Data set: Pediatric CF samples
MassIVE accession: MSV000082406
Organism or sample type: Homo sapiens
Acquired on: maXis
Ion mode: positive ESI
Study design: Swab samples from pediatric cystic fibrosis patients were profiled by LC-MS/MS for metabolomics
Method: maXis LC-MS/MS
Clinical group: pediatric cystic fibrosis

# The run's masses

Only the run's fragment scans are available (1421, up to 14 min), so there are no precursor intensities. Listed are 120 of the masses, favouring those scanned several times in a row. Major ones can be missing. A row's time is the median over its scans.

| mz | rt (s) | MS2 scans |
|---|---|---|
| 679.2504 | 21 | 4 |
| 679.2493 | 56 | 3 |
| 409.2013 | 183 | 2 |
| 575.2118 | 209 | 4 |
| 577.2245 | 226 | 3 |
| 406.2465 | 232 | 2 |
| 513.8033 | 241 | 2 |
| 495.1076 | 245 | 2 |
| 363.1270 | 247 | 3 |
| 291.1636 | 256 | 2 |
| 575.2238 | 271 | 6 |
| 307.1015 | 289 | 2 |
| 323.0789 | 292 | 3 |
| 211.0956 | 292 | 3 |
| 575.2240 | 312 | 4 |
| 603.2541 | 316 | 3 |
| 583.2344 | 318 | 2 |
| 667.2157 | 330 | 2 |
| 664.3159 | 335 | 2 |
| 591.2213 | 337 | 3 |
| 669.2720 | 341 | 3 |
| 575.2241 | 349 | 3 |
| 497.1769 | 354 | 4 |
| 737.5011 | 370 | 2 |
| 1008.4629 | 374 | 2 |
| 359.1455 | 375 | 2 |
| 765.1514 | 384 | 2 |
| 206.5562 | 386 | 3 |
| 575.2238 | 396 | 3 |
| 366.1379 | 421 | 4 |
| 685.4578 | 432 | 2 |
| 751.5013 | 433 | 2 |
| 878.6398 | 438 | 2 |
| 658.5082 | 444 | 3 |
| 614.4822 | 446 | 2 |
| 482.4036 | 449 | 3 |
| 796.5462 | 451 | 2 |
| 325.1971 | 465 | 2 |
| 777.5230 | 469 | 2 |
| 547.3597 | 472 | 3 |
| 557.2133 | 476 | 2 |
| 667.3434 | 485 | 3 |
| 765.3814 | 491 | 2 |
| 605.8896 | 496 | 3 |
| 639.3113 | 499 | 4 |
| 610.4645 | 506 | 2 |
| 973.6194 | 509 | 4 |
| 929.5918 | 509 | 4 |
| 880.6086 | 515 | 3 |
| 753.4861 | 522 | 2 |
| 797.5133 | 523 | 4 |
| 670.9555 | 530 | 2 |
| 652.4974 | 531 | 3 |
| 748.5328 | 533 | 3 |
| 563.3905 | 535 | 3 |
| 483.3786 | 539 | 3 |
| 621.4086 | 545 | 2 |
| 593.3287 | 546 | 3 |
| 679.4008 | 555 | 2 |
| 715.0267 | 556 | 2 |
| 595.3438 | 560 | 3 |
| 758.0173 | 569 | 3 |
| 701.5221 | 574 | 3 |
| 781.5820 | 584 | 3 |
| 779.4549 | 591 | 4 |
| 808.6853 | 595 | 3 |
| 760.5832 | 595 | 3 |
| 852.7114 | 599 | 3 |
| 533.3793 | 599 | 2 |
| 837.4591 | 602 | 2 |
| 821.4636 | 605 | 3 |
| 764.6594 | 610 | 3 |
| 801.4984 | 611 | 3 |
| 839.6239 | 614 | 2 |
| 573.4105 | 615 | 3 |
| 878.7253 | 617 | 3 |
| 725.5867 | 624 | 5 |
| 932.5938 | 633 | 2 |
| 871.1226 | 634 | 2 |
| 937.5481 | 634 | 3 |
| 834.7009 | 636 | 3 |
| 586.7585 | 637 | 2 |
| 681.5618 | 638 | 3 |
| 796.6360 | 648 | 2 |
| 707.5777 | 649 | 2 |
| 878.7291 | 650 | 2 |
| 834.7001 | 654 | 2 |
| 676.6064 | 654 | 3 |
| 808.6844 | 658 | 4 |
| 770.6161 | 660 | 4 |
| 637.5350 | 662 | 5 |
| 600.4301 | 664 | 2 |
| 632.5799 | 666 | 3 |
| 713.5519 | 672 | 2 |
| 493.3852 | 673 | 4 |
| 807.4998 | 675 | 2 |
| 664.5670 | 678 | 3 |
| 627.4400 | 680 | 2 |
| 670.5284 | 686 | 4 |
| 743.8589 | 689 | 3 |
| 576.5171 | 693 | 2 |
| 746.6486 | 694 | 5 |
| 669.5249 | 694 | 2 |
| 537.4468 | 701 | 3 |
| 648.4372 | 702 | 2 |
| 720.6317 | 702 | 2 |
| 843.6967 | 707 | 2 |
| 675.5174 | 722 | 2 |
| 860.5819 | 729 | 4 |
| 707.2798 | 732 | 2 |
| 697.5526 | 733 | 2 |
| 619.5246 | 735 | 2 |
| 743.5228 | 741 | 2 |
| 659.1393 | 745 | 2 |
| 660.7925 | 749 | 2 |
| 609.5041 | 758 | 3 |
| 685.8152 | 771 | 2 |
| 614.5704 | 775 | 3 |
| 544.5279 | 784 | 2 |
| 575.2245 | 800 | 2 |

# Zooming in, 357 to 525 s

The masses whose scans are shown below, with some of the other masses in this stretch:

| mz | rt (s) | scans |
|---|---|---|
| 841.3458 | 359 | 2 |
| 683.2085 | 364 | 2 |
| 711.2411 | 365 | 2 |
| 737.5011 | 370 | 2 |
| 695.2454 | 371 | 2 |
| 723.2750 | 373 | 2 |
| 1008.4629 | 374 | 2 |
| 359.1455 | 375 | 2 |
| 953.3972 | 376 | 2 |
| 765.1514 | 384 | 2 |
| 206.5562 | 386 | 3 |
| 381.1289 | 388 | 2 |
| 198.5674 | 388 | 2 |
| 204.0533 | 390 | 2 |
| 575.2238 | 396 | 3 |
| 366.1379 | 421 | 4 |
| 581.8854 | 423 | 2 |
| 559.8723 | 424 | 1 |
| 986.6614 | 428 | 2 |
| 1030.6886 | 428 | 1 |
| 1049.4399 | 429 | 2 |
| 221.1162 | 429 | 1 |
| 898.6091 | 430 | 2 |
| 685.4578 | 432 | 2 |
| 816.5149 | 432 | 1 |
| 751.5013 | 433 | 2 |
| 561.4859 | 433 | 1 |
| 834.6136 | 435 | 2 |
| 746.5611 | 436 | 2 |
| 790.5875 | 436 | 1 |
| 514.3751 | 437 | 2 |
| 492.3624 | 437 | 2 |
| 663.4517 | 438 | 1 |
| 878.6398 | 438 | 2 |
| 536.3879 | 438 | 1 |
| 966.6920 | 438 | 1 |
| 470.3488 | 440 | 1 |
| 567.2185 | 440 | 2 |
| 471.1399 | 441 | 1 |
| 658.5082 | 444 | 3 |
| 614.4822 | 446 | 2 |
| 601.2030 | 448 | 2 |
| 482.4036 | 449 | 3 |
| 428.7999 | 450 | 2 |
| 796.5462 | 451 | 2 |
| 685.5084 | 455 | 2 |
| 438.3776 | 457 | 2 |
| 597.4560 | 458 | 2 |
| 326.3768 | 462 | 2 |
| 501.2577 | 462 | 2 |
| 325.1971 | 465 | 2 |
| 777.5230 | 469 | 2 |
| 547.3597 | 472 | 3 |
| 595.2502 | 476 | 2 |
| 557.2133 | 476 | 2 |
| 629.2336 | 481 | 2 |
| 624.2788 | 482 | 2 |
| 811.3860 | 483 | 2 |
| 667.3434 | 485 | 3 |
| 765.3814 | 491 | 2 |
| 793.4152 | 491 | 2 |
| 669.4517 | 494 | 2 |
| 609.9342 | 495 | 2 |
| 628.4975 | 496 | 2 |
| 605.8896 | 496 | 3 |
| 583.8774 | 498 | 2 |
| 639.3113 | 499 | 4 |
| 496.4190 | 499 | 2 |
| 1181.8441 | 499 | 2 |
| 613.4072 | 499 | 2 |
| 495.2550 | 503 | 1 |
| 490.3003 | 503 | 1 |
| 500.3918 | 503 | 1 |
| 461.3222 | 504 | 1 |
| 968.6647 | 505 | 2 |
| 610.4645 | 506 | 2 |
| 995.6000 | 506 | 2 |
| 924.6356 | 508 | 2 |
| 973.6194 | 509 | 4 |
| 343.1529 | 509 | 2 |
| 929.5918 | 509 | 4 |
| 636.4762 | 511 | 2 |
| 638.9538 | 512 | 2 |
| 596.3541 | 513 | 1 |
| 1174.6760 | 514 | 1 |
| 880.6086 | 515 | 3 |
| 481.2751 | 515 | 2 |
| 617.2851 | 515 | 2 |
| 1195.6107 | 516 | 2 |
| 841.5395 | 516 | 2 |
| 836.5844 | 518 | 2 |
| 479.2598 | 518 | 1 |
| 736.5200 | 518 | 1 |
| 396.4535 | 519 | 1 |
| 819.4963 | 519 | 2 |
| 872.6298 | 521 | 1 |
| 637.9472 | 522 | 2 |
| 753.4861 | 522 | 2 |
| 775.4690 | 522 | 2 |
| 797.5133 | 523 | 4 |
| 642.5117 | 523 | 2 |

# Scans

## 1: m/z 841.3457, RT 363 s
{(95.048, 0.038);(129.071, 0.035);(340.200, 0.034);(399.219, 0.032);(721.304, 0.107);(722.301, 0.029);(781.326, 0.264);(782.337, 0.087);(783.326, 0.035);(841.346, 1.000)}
Tentative composition C38H58NaO19+. A better scan would help confirm this.
Peak assignments: m/z 841.346 C38H58NaO19+ (precursor) | m/z 782.337 C38H54O17+• | m/z 399.219 C17H35O10+ | m/z 340.200 C20H29NaO3+•

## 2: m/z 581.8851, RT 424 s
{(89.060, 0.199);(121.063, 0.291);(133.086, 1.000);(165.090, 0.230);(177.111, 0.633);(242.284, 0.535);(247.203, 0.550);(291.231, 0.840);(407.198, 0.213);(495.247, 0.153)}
By mass alone: 133.086 C6H13O3+, 89.060 C4H9O2+. Often a marker: 133.086 (polyethylene glycol unit), 89.060 (polyethylene glycol unit); isomers are possible. No confident formula. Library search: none.

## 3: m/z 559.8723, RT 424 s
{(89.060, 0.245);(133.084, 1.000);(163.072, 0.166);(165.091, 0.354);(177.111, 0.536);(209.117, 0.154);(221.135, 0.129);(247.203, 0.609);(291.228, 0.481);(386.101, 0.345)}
By mass alone: 165.091 C10H13O2+, 89.060 C4H9O2+. Often a marker: 89.060 (polyethylene glycol unit); isomers are possible. No confident formula. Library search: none.

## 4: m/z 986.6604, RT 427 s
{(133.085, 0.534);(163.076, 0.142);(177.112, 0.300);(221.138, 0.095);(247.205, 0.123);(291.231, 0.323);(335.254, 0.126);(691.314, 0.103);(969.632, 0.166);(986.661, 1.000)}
Tentative composition C49H96NO18+.
Peak assignments: m/z 986.661 C49H96NO18+ (precursor) | m/z 969.632 C49H93O18+ | m/z 291.231 C19H31O2+ | m/z 247.205 C17H27O+ | m/z 221.138 C10H21O5+ | m/z 177.112 C8H17O4+ | m/z 163.076 C10H11O2+ | m/z 133.085 C6H13O3+
Candidates for C49H92O18 [M+NH4]+, with the chance of each: CCCCCCCCCc1ccc(OCCOCCOCCOCCOCCOCCOCCOCCOCCOCCOCCOCCOCCOCCOCCOCCOCCO)cc1 (27%) | not listed (73%)

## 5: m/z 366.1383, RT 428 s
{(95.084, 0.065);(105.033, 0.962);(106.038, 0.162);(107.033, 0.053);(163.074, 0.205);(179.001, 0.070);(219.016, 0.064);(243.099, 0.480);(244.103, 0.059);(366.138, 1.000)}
Tentative composition C14H24NO10+. May be an in-source fragment.
Peak assignments: m/z 366.138 C14H24NO10+ (precursor) | m/z 105.033 C7H5O+ | m/z 95.084 C7H11+

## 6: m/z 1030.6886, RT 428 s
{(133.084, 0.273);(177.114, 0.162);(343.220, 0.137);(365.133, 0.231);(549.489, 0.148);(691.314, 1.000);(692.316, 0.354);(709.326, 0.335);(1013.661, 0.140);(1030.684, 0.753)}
Tentative composition C51H100NO19+. Much of the strong signal is not assigned to this ion.

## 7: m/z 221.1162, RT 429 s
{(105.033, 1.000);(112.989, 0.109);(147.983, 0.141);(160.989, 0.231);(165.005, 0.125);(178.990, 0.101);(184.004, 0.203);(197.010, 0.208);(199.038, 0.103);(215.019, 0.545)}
The ion is C13H17O3+. Much of the strong signal is not assigned to this ion.

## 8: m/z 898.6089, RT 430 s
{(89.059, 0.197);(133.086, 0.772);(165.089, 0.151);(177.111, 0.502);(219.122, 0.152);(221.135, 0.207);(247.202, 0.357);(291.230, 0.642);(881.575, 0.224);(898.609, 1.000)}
Tentatively CCCCCCCCCc1ccc(OCCOCCOCCOCCOCCOCCOCCOCCOCCOCCOCCOCCOCCOCCOCCO)cc1 (C45H84O16, [M+NH4]+). A better scan would help confirm this.
Peak assignments: m/z 898.609 C45H88NO16+ (precursor) | m/z 291.230 C19H31O2+ | m/z 219.122 C10H19O5+ | m/z 177.111 C8H17O4+ | m/z 133.086 C6H13O3+ | m/z 89.059 C4H9O2+
Candidates for C45H84O16 [M+NH4]+, with the chance of each: CCCCCCCCCc1ccc(OCCOCCOCCOCCOCCOCCOCCOCCOCCOCCOCCOCCOCCOCCOCCO)cc1 (62%) | not listed (38%)

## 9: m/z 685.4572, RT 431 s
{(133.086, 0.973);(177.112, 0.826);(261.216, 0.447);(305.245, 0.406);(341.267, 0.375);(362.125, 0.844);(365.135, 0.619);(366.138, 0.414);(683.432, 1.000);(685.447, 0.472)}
By mass alone: 133.086 C6H13O3+. Often a marker: 133.086 (polyethylene glycol unit); isomers are possible. No confident formula. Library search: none.

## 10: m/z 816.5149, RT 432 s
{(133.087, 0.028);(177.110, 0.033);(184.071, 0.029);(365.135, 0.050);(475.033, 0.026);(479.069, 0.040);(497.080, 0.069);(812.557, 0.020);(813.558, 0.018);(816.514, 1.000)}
Tentative composition C46H75NO9P+. A better scan would help confirm this.

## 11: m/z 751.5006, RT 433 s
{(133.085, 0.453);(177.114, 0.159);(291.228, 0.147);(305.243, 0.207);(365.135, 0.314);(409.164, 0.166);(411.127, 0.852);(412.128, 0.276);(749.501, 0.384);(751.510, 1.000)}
No confident formula. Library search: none.

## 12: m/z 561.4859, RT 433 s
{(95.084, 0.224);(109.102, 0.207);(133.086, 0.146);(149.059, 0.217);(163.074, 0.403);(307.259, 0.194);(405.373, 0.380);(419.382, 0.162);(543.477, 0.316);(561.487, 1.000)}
Tentative composition C36H65O4+.

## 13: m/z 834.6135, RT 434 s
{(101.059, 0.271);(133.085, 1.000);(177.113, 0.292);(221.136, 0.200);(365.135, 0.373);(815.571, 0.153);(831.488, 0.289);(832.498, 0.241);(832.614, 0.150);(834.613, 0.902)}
Tentative composition C41H88NO15+. A better scan would help confirm this.

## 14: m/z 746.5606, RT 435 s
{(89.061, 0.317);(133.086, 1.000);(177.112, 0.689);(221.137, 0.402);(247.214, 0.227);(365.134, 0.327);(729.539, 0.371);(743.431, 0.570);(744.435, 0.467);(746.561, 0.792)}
Tentative composition C37H80NO13+. A better scan would help confirm this.

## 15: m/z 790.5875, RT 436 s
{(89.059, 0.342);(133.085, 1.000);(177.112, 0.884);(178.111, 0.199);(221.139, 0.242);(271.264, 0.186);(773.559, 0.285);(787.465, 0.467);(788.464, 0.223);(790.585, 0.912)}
C39H84NO14+; most likely C39H80O14 as [M+NH4]+. No structure assigned.
Peak assignments: m/z 790.585 C39H84NO14+ (precursor) | m/z 773.559 C39H81O14+ | m/z 177.112 C8H17O4+ | m/z 133.085 C6H13O3+ | m/z 89.059 C4H9O2+
Candidates for C39H80O14 [M+NH4]+, with the chance of each: CCCCCCCCCCCCCOCCOCCOCCOCCOCCOCCOCCOCCOCCOCCOCCOCCOCCO (37%) | CC(C)CCCCCCCCCCOCCOCCOCCOCCOCCOCCOCCOCCOCCOCCOCCOCCOCCO (6%) | not listed (57%)

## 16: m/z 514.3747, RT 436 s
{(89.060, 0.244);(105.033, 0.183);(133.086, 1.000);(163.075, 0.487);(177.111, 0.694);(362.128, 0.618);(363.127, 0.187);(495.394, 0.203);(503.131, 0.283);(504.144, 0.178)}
By mass alone: 133.086 C6H13O3+, 89.060 C4H9O2+. Often a marker: 133.086 (polyethylene glycol unit), 89.060 (polyethylene glycol unit); isomers are possible. No confident formula. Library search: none.

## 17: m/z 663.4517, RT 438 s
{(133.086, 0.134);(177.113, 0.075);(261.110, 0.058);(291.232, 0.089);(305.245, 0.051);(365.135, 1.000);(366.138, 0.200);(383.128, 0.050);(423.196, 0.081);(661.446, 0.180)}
Tentative composition C42H64O4P+. This spectrum alone may not be enough to confirm it.

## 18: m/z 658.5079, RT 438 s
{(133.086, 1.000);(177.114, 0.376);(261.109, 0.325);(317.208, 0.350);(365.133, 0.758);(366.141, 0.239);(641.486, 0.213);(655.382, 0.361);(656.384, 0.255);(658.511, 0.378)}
The ion is C33H72NO11+. Much of the strong signal is not assigned to this ion.

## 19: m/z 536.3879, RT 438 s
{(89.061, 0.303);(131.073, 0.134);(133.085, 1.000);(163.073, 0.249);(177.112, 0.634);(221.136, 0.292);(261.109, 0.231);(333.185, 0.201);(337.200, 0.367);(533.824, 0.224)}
No confident formula. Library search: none.

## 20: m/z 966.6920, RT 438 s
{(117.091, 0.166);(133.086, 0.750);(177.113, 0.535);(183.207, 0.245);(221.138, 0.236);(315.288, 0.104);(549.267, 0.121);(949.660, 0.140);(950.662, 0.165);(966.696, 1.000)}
Tentative composition C47H100NO18+.
Peak assignments: m/z 950.662 C46H96NO18+ | m/z 949.660 C47H97O18+ | m/z 315.288 C19H39O3+ | m/z 221.138 C10H21O5+ | m/z 133.086 C6H13O3+ | m/z 117.091 C6H13O2+

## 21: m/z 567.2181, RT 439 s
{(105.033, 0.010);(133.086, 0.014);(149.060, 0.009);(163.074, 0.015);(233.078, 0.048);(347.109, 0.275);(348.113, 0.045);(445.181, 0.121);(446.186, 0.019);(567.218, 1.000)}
C29H36NaO10+; most likely C29H36O10 as [M+Na]+. No structure assigned.
Peak assignments: m/z 567.218 C29H36NaO10+ (precursor) | m/z 445.181 C22H30NaO8+ | m/z 347.109 C16H20NaO7+ | m/z 233.078 C11H14NaO4+ | m/z 133.086 C6H13O3+

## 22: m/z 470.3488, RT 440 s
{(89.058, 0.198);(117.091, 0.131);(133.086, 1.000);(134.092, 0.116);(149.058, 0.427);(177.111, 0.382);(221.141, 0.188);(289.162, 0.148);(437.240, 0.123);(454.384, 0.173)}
By mass alone: 133.086 C6H13O3+, 117.091 C6H13O2+. Often a marker: 133.086 (polyethylene glycol unit); isomers are possible. No confident formula. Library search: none.

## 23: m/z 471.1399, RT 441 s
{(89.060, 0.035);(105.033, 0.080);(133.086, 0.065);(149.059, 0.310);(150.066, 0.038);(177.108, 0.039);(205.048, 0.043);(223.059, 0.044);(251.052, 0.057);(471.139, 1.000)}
C23H28KO8+; most likely C23H28O8 as [M+K]+. No structure assigned.
Peak assignments: m/z 471.139 C23H28KO8+ (precursor) | m/z 251.052 C7H16KO7+ | m/z 223.059 C11H11O5+ | m/z 205.048 C11H9O4+ | m/z 149.059 C9H9O2+ | m/z 133.086 C6H13O3+ | m/z 105.033 C7H5O+ | m/z 89.060 C4H9O2+

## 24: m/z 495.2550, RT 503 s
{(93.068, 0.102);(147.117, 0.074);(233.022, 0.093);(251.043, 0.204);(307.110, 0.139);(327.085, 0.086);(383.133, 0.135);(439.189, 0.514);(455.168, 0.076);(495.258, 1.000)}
Tentative composition C24H40NaO9+. This ion alone may not settle the call.

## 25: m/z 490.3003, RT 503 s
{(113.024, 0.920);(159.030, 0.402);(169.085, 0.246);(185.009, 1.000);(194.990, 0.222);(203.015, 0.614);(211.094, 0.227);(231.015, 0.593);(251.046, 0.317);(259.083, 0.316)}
The ion is C24H44NO9+. A better scan would help confirm this.

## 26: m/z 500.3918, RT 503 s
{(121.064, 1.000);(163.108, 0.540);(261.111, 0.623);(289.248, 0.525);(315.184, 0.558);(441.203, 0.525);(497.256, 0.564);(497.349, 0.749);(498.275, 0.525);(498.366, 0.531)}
Tentative composition C28H54NO6+. A better scan would help confirm this.

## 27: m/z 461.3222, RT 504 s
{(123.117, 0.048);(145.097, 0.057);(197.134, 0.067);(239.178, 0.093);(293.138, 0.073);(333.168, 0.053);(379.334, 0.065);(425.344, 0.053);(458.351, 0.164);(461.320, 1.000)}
Mass differences fit HCl to 425.344. By mass alone: 145.097 C6H13N2O2+, 123.117 C9H15+. No confident formula. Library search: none.

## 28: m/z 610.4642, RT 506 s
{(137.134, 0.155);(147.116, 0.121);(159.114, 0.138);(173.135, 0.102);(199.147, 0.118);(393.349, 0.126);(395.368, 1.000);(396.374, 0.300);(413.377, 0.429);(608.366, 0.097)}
Tentative composition C35H64NO7+. Much of the strong signal is not assigned to this ion.

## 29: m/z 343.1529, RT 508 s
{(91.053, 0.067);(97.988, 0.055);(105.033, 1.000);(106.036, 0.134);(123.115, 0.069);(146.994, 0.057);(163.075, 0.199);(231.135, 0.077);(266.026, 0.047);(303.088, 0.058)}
Likely Di(propylene glycol) dibenzoate, CC(COCC(C)OC(=O)c1ccccc1)OC(=O)c1ccccc1 or a close isomer (C20H22O5, [M+H]+).
Peak assignments: m/z 163.075 C10H11O2+ | m/z 105.033 C7H5O+
Candidates for C20H22O5 [M+H]+, with the chance of each: Di(propylene glycol) dibenzoate, CC(COCC(C)OC(=O)c1ccccc1)OC(=O)c1ccccc1 (29%) | 2-(2-benzoyloxypropoxy)propyl benzoate, CC(COC(=O)c1ccccc1)OCC(C)OC(=O)c1ccccc1 (15%) | 3-(3-benzoyloxypropoxy)propyl benzoate, O=C(OCCCOCCCOC(=O)c1ccccc1)c1ccccc1 (11%) | 2-(1-benzoyloxypropan-2-yloxy)propyl benzoate, CC(COC(=O)c1ccccc1)OC(C)COC(=O)c1ccccc1 (6%) | not listed (39%)

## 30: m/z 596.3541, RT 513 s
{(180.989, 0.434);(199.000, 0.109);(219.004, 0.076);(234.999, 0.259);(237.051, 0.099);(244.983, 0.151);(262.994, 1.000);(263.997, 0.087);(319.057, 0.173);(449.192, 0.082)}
Tentative composition C28H55NO10P+.
Peak assignments: m/z 319.057 C12H16O8P+ | m/z 262.994 C8H8O8P+ | m/z 244.983 C8H6O7P+ | m/z 237.051 C8H14O6P+ | m/z 234.999 C7H8O7P+ | m/z 219.004 C7H8O6P+ | m/z 199.000 C4H8O7P+ | m/z 180.989 C4H6O6P+

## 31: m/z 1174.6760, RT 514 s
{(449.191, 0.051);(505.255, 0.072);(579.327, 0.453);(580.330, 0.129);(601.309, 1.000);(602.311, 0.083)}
Tentative composition C56H106NO20P2+. This ion alone may not settle the call. Much of the strong signal is not assigned to this ion.

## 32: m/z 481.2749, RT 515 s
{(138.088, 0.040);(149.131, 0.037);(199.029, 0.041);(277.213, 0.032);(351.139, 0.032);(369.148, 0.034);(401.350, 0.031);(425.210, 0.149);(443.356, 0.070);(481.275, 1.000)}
Tentative composition C24H42NaO8+. This ion alone may not settle the call.

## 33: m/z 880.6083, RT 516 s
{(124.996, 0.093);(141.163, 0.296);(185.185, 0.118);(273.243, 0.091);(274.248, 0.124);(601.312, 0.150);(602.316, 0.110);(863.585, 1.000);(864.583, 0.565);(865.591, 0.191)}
Mass differences fit NH3 to 863.585. By mass alone: 141.163 C10H21+. No confident formula. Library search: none.

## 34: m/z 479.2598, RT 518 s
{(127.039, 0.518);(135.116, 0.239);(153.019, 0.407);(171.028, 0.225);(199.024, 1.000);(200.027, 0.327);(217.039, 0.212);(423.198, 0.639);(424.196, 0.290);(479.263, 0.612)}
Tentative composition C24H40NaO8+.
Peak assignments: m/z 479.263 C24H40NaO8+ (precursor) | m/z 423.198 C20H32NaO8+ | m/z 199.024 C8H7O6+ | m/z 171.028 C7H7O5+ | m/z 135.116 C10H15+ | m/z 127.039 C6H7O3+

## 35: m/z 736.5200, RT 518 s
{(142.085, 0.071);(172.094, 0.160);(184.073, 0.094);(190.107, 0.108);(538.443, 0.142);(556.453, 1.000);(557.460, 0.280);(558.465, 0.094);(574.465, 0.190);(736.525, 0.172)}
C38H74NO12+; most likely C38H73NO12 as [M+H]+. No structure assigned.

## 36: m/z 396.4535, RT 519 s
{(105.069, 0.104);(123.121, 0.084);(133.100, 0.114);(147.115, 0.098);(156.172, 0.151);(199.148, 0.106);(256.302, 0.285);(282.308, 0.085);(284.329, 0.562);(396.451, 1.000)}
By mass alone: 133.100 C10H13+, 105.069 C8H9+. No confident formula. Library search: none.

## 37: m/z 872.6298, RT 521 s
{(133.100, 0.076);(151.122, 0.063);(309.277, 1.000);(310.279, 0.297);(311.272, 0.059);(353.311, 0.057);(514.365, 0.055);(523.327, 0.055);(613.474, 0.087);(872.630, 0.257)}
C44H90NO15+; most likely C44H86O15 as [M+NH4]+. No structure assigned. A better scan would help confirm this.
Peak assignments: m/z 872.630 C44H90NO15+ (precursor) | m/z 311.272 C23H35+ | m/z 309.277 C20H37O2+
Candidates for C44H86O15 [M+NH4]+, with the chance of each: CCCCCCCCC=CCCCCCCCC(=O)OCCOCCOCCOCCOCCOCCOCCOCCOCCOCCOCCOCCOCCO (in silico) (14%) | not listed (86%)

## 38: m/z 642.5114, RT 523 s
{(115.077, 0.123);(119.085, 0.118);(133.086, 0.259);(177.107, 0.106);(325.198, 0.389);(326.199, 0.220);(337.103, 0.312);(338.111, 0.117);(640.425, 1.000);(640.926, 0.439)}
The ion is C33H72NO10+. A better scan would help confirm this.

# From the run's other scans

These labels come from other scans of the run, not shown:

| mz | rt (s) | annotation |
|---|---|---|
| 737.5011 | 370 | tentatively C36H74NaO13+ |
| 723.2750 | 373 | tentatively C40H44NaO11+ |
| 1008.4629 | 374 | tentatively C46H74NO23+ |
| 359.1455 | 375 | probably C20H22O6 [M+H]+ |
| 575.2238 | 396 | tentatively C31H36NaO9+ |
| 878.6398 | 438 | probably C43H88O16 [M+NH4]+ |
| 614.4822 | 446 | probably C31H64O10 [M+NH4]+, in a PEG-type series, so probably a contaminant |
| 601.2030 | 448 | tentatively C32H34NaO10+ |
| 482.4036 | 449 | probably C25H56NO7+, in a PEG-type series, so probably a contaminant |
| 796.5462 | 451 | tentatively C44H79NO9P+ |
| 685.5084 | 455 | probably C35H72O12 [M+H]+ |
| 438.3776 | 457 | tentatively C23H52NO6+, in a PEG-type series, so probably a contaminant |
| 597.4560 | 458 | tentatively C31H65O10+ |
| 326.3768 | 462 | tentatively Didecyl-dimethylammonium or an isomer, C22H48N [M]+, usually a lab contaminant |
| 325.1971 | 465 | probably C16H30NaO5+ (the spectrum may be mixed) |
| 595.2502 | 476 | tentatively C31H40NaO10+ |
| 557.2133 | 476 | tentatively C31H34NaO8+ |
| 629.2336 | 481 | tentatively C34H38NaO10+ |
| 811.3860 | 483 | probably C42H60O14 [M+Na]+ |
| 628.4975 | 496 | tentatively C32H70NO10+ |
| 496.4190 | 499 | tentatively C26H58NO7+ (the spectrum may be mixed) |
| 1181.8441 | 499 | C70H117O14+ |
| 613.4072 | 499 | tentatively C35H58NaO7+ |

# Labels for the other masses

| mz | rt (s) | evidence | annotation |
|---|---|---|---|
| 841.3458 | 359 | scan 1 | tentatively C38H58NaO19+ |
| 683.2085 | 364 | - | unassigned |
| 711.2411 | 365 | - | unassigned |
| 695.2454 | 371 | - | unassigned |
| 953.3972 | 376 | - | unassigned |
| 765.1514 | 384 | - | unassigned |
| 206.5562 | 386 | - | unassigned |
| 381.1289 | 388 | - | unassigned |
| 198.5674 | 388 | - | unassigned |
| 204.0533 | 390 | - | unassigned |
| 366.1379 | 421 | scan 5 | tentatively C14H24NO10+ |
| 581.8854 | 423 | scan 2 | unassigned |
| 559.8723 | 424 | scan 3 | unassigned |
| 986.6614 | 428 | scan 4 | tentatively C49H96NO18+ |
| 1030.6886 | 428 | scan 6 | tentatively C51H100NO19+ (the spectrum may be mixed) |
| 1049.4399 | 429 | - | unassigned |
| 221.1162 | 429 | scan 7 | probably C13H17O3+ (the spectrum may be mixed) |
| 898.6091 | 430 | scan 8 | tentatively CCCCCCCCCc1ccc(OCCOCCOCCOCCOCCOCCOCCOCCOCCOCCOCCOCCOCCOCCOCCO)cc1, C45H84O16 [M+NH4]+, usually a lab contaminant |
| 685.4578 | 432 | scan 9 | unassigned |
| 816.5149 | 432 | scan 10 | tentatively C46H75NO9P+ |
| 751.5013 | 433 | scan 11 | unassigned |
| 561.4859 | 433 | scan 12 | tentatively C36H65O4+ |
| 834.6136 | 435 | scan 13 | tentatively C41H88NO15+ |
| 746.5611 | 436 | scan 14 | tentatively C37H80NO13+ |
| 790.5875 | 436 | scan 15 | probably C39H80O14 [M+NH4]+ |
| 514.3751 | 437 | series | likely an ethoxylated polymer, in a series with steps of C2H4O |
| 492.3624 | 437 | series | likely an ethoxylated polymer, in a series with steps of C2H4O |
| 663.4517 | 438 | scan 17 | tentatively C42H64O4P+ |
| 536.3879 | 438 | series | likely an ethoxylated polymer, in a series with steps of C2H4O |
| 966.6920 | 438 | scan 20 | tentatively C47H100NO18+ |
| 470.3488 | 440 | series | likely an ethoxylated polymer, in a series with steps of C2H4O |
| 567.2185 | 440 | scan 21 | probably C29H36O10 [M+Na]+ |
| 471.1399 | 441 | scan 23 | probably C23H28O8 [M+K]+ |
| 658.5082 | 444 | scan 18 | probably C33H72NO11+ (the spectrum may be mixed), in a PEG-type series, so probably a contaminant |
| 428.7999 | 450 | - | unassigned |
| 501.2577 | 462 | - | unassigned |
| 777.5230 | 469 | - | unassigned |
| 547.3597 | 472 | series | likely an ethoxylated polymer, in a series with steps of C2H4O |
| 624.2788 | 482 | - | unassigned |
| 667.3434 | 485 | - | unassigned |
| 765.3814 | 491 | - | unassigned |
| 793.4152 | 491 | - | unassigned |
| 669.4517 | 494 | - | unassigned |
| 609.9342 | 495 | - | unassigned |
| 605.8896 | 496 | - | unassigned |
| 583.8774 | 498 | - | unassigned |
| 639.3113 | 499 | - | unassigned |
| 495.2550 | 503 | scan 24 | tentatively C24H40NaO9+ |
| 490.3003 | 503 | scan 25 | probably C24H44NO9+ |
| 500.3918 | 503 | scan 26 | tentatively C28H54NO6+ |
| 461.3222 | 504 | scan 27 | unassigned |
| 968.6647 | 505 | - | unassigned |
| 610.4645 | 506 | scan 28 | tentatively C35H64NO7+ (the spectrum may be mixed) |
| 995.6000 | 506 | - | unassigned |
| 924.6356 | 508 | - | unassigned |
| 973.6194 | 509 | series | likely an ethoxylated polymer, in a series with steps of C2H4O |
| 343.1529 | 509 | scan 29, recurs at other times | likely Di(propylene glycol) dibenzoate or an isomer, C20H22O5 [M+H]+, usually a lab contaminant (perhaps background, or a peak's tail) |
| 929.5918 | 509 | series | likely an ethoxylated polymer, in a series with steps of C2H4O |
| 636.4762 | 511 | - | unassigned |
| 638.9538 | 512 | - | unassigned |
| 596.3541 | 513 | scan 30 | tentatively C28H55NO10P+ |
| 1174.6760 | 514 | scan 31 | tentatively C56H106NO20P2+ (the spectrum may be mixed) |
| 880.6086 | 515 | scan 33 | unassigned |
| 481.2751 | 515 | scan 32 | tentatively C24H42NaO8+ |
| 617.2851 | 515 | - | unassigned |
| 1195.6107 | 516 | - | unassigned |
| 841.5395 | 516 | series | likely an ethoxylated polymer, in a series with steps of C2H4O |
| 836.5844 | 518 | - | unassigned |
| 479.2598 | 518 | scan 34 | tentatively C24H40NaO8+ |
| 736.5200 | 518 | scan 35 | probably C38H73NO12 [M+H]+ |
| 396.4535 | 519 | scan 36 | unassigned |
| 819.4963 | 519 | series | likely an ethoxylated polymer, in a series with steps of C2H4O |
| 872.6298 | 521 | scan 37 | probably C44H86O15 [M+NH4]+ |
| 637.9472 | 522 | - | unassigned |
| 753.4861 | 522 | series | likely an ethoxylated polymer, in a series with steps of C2H4O |
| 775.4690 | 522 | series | likely an ethoxylated polymer, in a series with steps of C2H4O |
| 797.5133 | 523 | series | likely an ethoxylated polymer, in a series with steps of C2H4O |
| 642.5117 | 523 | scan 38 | probably C33H72NO10+ |